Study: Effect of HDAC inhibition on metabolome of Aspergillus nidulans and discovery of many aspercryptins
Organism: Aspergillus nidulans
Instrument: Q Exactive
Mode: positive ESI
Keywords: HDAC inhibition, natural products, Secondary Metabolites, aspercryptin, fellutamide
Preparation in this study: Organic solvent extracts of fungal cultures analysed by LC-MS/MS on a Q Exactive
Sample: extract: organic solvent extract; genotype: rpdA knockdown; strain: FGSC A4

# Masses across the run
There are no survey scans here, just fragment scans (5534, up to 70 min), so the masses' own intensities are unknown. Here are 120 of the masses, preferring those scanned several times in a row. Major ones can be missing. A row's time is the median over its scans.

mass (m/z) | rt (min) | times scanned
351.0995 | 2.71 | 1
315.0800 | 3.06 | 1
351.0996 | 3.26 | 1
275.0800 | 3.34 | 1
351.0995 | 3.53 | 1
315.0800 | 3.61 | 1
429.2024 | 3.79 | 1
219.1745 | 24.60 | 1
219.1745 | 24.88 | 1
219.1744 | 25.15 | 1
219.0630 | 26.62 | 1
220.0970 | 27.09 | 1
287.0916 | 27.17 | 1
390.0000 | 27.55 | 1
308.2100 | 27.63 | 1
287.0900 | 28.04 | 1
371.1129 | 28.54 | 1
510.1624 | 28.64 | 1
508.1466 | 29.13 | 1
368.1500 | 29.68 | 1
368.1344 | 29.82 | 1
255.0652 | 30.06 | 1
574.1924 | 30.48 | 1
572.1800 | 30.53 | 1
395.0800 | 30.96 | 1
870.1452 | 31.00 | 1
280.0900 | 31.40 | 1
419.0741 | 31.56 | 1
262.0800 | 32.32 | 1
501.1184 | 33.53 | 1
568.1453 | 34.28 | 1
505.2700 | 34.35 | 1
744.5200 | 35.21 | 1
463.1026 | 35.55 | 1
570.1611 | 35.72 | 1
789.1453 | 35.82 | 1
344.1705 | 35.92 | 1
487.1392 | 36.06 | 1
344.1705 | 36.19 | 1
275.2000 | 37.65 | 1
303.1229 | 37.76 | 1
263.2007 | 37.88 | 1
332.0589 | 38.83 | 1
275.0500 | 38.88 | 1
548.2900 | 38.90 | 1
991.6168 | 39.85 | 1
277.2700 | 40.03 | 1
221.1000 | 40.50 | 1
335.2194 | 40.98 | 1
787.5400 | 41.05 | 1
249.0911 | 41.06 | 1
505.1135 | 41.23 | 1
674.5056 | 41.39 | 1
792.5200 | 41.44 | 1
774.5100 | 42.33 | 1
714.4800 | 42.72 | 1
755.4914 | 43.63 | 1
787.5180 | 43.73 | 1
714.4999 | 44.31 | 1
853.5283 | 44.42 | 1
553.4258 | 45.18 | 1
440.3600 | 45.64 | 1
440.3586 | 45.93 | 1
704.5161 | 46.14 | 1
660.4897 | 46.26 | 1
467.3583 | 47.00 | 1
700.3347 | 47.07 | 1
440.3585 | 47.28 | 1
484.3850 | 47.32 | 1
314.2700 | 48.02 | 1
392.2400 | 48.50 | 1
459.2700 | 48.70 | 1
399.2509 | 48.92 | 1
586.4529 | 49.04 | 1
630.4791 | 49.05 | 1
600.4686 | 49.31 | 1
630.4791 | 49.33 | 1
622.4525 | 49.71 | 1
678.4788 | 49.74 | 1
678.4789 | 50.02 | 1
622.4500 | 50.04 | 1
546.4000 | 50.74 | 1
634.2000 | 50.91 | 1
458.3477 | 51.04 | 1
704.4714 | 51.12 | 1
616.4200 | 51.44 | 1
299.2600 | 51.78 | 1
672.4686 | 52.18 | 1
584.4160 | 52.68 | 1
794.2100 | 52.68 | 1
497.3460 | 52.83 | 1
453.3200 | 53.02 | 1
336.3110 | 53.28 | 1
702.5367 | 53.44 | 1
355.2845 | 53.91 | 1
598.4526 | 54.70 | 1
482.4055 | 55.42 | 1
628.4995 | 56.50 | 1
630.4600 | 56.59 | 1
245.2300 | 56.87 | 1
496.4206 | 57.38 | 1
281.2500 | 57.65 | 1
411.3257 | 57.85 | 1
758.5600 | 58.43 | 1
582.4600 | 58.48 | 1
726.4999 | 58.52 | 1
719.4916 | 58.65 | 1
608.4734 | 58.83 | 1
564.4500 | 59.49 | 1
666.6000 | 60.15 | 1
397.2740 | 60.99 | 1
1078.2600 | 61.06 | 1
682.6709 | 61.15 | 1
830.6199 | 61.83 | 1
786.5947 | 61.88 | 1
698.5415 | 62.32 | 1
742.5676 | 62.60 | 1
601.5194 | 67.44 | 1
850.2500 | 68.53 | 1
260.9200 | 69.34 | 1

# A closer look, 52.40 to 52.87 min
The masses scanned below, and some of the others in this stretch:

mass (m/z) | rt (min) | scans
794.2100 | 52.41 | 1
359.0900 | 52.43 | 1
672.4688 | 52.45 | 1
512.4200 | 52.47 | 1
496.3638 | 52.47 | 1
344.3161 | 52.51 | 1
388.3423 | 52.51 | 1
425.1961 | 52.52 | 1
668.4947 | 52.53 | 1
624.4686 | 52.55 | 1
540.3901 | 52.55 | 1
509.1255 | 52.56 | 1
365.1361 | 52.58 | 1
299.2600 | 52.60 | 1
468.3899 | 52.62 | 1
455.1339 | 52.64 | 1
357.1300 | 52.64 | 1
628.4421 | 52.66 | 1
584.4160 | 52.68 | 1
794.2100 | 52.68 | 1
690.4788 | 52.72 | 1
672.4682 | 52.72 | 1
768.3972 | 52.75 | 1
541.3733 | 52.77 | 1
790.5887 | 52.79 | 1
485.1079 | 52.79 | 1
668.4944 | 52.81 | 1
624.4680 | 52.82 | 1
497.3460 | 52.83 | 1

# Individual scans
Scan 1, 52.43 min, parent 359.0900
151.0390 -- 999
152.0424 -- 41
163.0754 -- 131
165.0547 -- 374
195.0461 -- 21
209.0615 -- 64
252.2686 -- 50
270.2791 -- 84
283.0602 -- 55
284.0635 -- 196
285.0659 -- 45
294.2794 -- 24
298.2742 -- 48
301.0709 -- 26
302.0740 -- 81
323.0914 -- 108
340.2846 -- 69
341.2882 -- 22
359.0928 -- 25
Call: Tentative composition C17H20KO6+.
Annotated peaks: m/z 359.0928 C17H20KO6+ precursor; m/z 165.0547 C9H9O3+; m/z 163.0754 C10H11O2+; m/z 151.0390 C8H7O3+

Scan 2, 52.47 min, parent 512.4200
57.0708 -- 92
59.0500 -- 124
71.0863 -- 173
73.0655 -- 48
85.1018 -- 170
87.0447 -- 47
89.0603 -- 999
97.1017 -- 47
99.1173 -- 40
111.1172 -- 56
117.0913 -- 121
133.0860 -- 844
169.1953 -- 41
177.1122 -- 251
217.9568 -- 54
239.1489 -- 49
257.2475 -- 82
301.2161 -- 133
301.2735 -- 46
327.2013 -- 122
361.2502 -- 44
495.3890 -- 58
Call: Low-mass fragments fit 117.0913 C6H13O2+, 111.1172 C8H15+, 89.0603 C4H9O2+, 85.1018 C6H13+, 71.0863 C5H11+, 59.0500 C3H7O+, 57.0708 C4H9+. Possible markers: 89.0603 (polyethylene glycol unit).

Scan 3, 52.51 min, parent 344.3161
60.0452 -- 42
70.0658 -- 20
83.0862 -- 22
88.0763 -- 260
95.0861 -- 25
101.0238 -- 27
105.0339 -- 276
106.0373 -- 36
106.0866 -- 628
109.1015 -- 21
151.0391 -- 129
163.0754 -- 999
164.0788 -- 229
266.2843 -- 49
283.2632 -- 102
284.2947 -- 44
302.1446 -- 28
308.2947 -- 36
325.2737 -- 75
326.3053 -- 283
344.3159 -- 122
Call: The ion is C20H42NO3+.

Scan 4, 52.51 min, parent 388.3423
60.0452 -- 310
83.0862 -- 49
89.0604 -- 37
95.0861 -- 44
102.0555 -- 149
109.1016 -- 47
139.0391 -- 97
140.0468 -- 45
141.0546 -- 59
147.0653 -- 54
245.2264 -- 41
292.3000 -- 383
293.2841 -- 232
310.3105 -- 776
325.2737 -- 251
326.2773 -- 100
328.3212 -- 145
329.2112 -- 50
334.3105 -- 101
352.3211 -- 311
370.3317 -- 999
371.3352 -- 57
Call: A weak lead: Cer 22:0;O3, C22H45NO4, [M+H]+.
Annotated peaks: m/z 370.3317 C22H44NO3+; m/z 352.3211 C22H42NO2+; m/z 334.3105 C22H40NO+; m/z 328.3212 C20H42NO2+; m/z 325.2737 C20H37O3+; m/z 310.3105 C20H40NO+; m/z 293.2841 C20H37O+; m/z 292.3000 C20H38N+; m/z 147.0653 C6H11O4+; m/z 141.0546 C7H9O3+; m/z 109.1016 C8H13+; m/z 102.0555 C4H8NO2+; m/z 95.0861 C7H11+; m/z 83.0862 C6H11+; m/z 60.0452 C2H6NO+

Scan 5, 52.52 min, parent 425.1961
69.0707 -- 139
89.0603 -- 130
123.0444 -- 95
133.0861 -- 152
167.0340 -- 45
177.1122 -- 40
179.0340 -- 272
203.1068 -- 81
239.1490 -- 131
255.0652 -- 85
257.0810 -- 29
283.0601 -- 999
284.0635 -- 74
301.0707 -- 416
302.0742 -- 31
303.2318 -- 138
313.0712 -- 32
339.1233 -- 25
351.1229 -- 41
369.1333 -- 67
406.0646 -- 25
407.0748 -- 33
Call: The ion is C25H29O6+.
Annotated peaks: m/z 369.1333 C21H21O6+; m/z 351.1229 C21H19O5+; m/z 301.0707 C16H13O6+; m/z 283.0601 C16H11O5+; m/z 255.0652 C15H11O4+; m/z 203.1068 C13H15O2+; m/z 179.0340 C9H7O4+; m/z 167.0340 C8H7O4+; m/z 123.0444 C7H7O2+; m/z 69.0707 C5H9+

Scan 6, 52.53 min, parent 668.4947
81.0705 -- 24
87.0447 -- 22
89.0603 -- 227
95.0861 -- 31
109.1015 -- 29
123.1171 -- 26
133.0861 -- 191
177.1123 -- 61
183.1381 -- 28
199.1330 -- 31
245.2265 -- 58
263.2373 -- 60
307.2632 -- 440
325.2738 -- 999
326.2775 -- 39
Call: C34H70NO11+; most likely C34H66O11 as [M+NH4]+. No structure assigned.
Annotated peaks: m/z 325.2738 C20H37O3+; m/z 307.2632 C20H35O2+; m/z 263.2373 C18H31O+; m/z 245.2265 C18H29+; m/z 177.1123 C8H17O4+; m/z 133.0861 C6H13O3+; m/z 89.0603 C4H9O2+

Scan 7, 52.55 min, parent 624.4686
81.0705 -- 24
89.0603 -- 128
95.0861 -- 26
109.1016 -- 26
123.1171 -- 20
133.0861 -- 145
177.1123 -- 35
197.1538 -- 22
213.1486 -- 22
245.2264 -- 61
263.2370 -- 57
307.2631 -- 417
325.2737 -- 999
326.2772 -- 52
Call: C32H66NO10+; most likely C32H62O10 as [M+NH4]+. No structure assigned.
Annotated peaks: m/z 325.2737 C20H37O3+; m/z 307.2631 C20H35O2+; m/z 263.2370 C18H31O+; m/z 245.2264 C18H29+; m/z 133.0861 C6H13O3+; m/z 89.0603 C4H9O2+

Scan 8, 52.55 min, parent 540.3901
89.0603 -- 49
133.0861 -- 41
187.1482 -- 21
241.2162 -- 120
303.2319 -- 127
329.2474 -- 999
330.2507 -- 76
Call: C30H54NO7+; most likely C30H50O7 as [M+NH4]+. No structure assigned. Much of the strong signal is not assigned to this ion.

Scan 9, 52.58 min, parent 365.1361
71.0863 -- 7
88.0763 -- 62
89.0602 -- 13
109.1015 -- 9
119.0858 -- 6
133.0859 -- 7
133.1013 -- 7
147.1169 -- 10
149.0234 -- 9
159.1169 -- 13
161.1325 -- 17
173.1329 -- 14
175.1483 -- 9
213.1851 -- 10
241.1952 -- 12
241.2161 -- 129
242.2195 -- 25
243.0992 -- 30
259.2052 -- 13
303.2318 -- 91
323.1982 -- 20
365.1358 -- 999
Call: Low-mass fragments fit 173.1329 C13H17+, 161.1325 C12H17+, 159.1169 C12H15+, 147.1169 C11H15+, 133.1013 C10H13+, 109.1015 C8H13+, 89.0602 C4H9O2+, 88.0763 C4H10NO+, 71.0863 C5H11+.

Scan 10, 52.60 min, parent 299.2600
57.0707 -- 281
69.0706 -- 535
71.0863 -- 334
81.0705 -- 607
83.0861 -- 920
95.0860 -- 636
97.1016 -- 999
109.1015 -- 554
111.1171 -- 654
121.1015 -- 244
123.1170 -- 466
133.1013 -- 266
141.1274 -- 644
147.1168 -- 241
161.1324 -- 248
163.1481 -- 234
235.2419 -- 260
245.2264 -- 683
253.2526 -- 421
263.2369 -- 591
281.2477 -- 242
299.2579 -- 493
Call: C18H35O3+; most likely C18H34O3 as [M+H]+. No structure assigned.
Annotated peaks: m/z 299.2579 C18H35O3+ precursor; m/z 281.2477 C18H33O2+; m/z 263.2369 C18H31O+; m/z 253.2526 C17H33O+; m/z 245.2264 C18H29+; m/z 235.2419 C17H31+; m/z 163.1481 C12H19+; m/z 161.1324 C12H17+; m/z 147.1168 C11H15+; m/z 141.1274 C9H17O+; m/z 133.1013 C10H13+; m/z 123.1170 C9H15+; m/z 121.1015 C9H13+; m/z 111.1171 C8H15+; m/z 109.1015 C8H13+; m/z 97.1016 C7H13+; m/z 95.0860 C7H11+; m/z 83.0861 C6H11+; m/z 81.0705 C6H9+; m/z 71.0863 C5H11+; m/z 69.0706 C5H9+; m/z 57.0707 C4H9+
Candidates for C18H34O3 [M+H]+, with the chance of each: FA 18:1+1O, CCCCCCCCC1OC1CCCCCCCC(=O)O, p=0.21; 10-Oxooctadecanoic acid, CCCCCCCCC(=O)CCCCCCCCC(=O)O, p=0.05; 12-Oxooctadecanoic acid, CCCCCCC(=O)CCCCCCCCCCC(=O)O, p=0.04; none of these, p=0.70

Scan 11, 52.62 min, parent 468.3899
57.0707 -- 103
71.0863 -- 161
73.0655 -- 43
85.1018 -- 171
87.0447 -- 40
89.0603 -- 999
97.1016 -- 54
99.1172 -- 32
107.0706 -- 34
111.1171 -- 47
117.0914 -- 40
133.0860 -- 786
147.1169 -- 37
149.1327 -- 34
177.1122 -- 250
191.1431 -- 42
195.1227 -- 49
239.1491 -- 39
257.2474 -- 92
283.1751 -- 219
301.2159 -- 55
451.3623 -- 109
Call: C24H54NO7+; most likely C24H50O7 as [M+NH4]+. No structure assigned.
Annotated peaks: m/z 451.3623 C24H51O7+; m/z 283.1751 C12H27O7+; m/z 257.2474 C16H33O2+; m/z 195.1227 C8H19O5+; m/z 191.1431 C13H19O+; m/z 111.1171 C8H15+; m/z 97.1016 C7H13+; m/z 85.1018 C6H13+; m/z 73.0655 C4H9O+; m/z 71.0863 C5H11+; m/z 57.0707 C4H9+
Candidates for C24H50O7 [M+NH4]+, with the chance of each: Hexaethylene glycol monododecyl ether, CCCCCCCCCCCCOCCOCCOCCOCCOCCOCCO, p=0.38; CCCCCCCCCCC(C)OCCOCCOCCOCCOCCOCCO (in silico), p=0.05; none of these, p=0.57

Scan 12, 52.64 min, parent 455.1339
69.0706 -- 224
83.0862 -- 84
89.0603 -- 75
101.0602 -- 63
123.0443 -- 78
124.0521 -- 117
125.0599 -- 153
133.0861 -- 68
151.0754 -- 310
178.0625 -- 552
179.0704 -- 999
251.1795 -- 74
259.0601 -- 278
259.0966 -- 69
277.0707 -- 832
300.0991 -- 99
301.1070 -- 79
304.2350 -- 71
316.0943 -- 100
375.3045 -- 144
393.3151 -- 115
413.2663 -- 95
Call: The ion is C24H23O9+.
Annotated peaks: m/z 316.0943 C17H16O6+•; m/z 301.1070 C17H17O5+; m/z 277.0707 C14H13O6+; m/z 259.0966 C15H15O4+; m/z 259.0601 C14H11O5+; m/z 179.0704 C10H11O3+; m/z 178.0625 C10H10O3+•; m/z 151.0754 C9H11O2+; m/z 133.0861 C6H13O3+; m/z 125.0599 C7H9O2+; m/z 124.0521 C7H8O2+•; m/z 123.0443 C7H7O2+; m/z 101.0602 C5H9O2+; m/z 89.0603 C4H9O2+; m/z 83.0862 C6H11+; m/z 69.0706 C5H9+

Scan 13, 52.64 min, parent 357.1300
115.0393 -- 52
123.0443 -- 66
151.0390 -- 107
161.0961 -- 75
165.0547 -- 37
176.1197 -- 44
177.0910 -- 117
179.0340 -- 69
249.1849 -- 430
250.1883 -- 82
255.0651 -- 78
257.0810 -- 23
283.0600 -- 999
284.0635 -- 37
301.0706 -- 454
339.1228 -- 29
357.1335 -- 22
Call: Low-mass fragments fit 123.0443 C7H7O2+, 115.0393 C5H7O3+.

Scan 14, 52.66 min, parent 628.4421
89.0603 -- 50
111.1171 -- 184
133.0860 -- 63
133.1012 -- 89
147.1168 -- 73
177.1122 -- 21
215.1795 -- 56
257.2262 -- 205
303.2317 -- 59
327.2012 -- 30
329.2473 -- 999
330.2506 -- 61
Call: C34H62NO9+; most likely C34H58O9 as [M+NH4]+. No structure assigned.
Annotated peaks: m/z 329.2473 C22H33O2+; m/z 303.2317 C20H31O2+; m/z 257.2262 C19H29+; m/z 215.1795 C16H23+; m/z 147.1168 C11H15+; m/z 133.1012 C10H13+; m/z 111.1171 C8H15+

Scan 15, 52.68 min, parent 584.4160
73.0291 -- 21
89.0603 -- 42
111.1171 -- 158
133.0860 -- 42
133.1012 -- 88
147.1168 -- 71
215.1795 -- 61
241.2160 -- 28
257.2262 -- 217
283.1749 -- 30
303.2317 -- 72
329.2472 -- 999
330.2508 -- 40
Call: Tentative composition C32H58NO8+. Much of the strong signal is not assigned to this ion.

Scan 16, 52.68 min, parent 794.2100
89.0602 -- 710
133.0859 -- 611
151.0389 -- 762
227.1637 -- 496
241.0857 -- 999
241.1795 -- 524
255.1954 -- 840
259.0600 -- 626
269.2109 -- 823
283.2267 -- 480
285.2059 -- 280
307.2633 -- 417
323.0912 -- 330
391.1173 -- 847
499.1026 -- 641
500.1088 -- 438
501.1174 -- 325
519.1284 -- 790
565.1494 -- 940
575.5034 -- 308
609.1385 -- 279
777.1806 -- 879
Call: Low-mass fragments fit 89.0602 C4H9O2+. Possible markers: 89.0602 (polyethylene glycol unit).

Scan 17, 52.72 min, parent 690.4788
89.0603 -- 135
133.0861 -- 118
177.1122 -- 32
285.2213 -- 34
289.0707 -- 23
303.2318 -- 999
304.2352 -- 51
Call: Tentative composition C34H69NNaO11+. This ion alone may not settle the call.
Annotated peaks: m/z 133.0861 C6H13O3+; m/z 89.0603 C4H9O2+

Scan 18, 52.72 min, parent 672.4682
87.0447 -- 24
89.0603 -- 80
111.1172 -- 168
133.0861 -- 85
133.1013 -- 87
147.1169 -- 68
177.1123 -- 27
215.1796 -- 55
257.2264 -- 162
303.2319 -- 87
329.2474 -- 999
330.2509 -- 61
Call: Tentative composition C36H66NO10+.
Annotated peaks: m/z 329.2474 C22H33O2+; m/z 303.2319 C20H31O2+; m/z 257.2264 C19H29+; m/z 215.1796 C16H23+; m/z 147.1169 C11H15+; m/z 133.1013 C10H13+; m/z 111.1172 C8H15+

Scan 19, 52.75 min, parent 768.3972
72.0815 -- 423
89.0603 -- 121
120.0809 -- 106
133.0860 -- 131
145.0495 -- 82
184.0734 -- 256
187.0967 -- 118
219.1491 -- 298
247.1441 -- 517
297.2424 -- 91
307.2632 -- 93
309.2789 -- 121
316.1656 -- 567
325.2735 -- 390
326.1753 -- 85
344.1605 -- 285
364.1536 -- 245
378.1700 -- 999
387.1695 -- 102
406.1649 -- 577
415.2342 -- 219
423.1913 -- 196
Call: Low-mass fragments fit 120.0809 C8H10N+, 89.0603 C4H9O2+, 72.0815 C4H10N+.

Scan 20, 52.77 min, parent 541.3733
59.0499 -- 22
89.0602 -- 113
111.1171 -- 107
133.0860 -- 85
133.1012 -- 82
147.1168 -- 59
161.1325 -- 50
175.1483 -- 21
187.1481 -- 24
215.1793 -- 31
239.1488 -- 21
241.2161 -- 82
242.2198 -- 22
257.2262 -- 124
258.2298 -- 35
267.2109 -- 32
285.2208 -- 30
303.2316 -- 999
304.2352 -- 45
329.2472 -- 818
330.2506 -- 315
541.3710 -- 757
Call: Low-mass fragments fit 161.1325 C12H17+, 147.1168 C11H15+, 133.1012 C10H13+, 111.1171 C8H15+, 89.0602 C4H9O2+.

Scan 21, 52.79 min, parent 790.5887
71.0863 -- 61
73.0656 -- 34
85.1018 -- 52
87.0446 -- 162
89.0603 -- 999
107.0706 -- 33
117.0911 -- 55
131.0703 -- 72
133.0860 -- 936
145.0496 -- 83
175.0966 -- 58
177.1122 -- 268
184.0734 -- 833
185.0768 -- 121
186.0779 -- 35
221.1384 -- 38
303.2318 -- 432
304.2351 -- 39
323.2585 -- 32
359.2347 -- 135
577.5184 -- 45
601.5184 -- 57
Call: Low-mass fragments fit 89.0603 C4H9O2+, 87.0446 C4H7O2+, 85.1018 C6H13+, 71.0863 C5H11+. Possible markers: 89.0603 (polyethylene glycol unit).

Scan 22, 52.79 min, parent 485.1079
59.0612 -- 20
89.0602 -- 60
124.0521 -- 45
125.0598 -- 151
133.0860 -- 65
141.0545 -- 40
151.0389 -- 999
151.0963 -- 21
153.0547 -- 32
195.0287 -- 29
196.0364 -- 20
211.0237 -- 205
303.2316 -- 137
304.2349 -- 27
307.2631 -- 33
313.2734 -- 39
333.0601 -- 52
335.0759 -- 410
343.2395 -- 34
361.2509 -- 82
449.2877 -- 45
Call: The ion is C24H21O11+.
Annotated peaks: m/z 335.0759 C16H15O8+; m/z 333.0601 C16H13O8+; m/z 211.0237 C9H7O6+; m/z 151.0389 C8H7O3+; m/z 125.0598 C7H9O2+; m/z 89.0602 C4H9O2+

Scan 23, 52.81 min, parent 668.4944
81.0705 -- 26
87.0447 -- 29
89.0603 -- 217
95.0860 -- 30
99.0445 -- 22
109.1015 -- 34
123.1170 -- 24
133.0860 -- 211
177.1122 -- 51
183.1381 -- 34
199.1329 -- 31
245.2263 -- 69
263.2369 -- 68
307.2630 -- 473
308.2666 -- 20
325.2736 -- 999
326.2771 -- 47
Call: C34H70NO11+; most likely C34H66O11 as [M+NH4]+. No structure assigned.
Annotated peaks: m/z 325.2736 C20H37O3+; m/z 307.2630 C20H35O2+; m/z 263.2369 C18H31O+; m/z 245.2263 C18H29+; m/z 177.1122 C8H17O4+; m/z 133.0860 C6H13O3+; m/z 89.0603 C4H9O2+

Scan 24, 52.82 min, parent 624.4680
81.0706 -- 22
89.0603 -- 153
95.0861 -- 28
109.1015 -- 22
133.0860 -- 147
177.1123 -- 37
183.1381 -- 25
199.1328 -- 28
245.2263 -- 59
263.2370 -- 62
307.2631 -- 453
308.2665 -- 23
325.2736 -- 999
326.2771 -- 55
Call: C32H66NO10+; most likely C32H62O10 as [M+NH4]+. No structure assigned.
Annotated peaks: m/z 325.2736 C20H37O3+; m/z 307.2631 C20H35O2+; m/z 263.2370 C18H31O+; m/z 245.2263 C18H29+; m/z 133.0860 C6H13O3+; m/z 89.0603 C4H9O2+

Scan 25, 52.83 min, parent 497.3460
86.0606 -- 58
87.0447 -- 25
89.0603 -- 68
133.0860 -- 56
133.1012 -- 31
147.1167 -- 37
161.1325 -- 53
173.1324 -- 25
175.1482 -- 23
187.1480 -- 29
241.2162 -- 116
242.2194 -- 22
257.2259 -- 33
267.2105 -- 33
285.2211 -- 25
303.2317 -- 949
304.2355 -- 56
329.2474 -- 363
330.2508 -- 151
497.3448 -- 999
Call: C26H50NaO7+; most likely C26H50O7 as [M+Na]+. No structure assigned. This ion alone may not settle the call.
Annotated peaks: m/z 497.3448 C26H50NaO7+ precursor; m/z 303.2317 C18H32NaO2+; m/z 241.2162 C15H29O2+; m/z 161.1325 C12H17+

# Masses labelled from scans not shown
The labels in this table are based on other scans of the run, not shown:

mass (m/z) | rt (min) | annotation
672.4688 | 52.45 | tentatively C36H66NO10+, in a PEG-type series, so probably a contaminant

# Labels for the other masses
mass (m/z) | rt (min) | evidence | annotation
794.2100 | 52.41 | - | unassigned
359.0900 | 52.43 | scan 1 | tentatively C17H20KO6+
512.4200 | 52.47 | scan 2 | unassigned
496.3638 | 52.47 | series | probably an ethoxylated polymer, one of a series 44.026 Da apart in neutral mass
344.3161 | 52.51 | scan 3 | probably C20H42NO3+
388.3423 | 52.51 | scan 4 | tentatively Cer 22:0;O3, C22H45NO4 [M+H]+
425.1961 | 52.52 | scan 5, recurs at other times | C25H29O6+ (perhaps background, or a peak's tail)
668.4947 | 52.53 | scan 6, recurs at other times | probably C34H66O11 [M+NH4]+ (perhaps background, or a peak's tail)
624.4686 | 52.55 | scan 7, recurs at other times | probably C32H62O10 [M+NH4]+ (perhaps background, or a peak's tail)
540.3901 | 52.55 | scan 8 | probably C30H50O7 [M+NH4]+ (the spectrum may be mixed), in a PEG-type series, so probably a contaminant
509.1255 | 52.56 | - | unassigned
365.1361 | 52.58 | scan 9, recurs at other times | unassigned (perhaps background, or a peak's tail)
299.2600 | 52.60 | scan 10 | probably C18H34O3 [M+H]+
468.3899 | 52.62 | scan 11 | probably C24H50O7 [M+NH4]+
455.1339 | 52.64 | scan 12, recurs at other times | C24H23O9+ (perhaps background, or a peak's tail)
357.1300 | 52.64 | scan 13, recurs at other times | unassigned (perhaps background, or a peak's tail)
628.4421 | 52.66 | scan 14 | probably C34H58O9 [M+NH4]+, in a PEG-type series, so probably a contaminant
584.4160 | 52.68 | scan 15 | tentatively C32H58NO8+ (the spectrum may be mixed), in a PEG-type series, so probably a contaminant
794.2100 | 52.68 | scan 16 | unassigned
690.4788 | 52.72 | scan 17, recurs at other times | tentatively C34H69NNaO11+ (perhaps background, or a peak's tail)
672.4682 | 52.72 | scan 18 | tentatively C36H66NO10+, in a PEG-type series, so probably a contaminant
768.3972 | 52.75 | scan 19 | unassigned
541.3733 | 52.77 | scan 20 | unassigned
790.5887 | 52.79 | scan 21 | unassigned
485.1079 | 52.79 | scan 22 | C24H21O11+
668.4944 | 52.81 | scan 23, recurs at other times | probably C34H66O11 [M+NH4]+ (perhaps background, or a peak's tail)
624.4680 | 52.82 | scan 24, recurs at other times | probably C32H62O10 [M+NH4]+ (perhaps background, or a peak's tail)
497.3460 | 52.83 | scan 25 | probably C26H50O7 [M+Na]+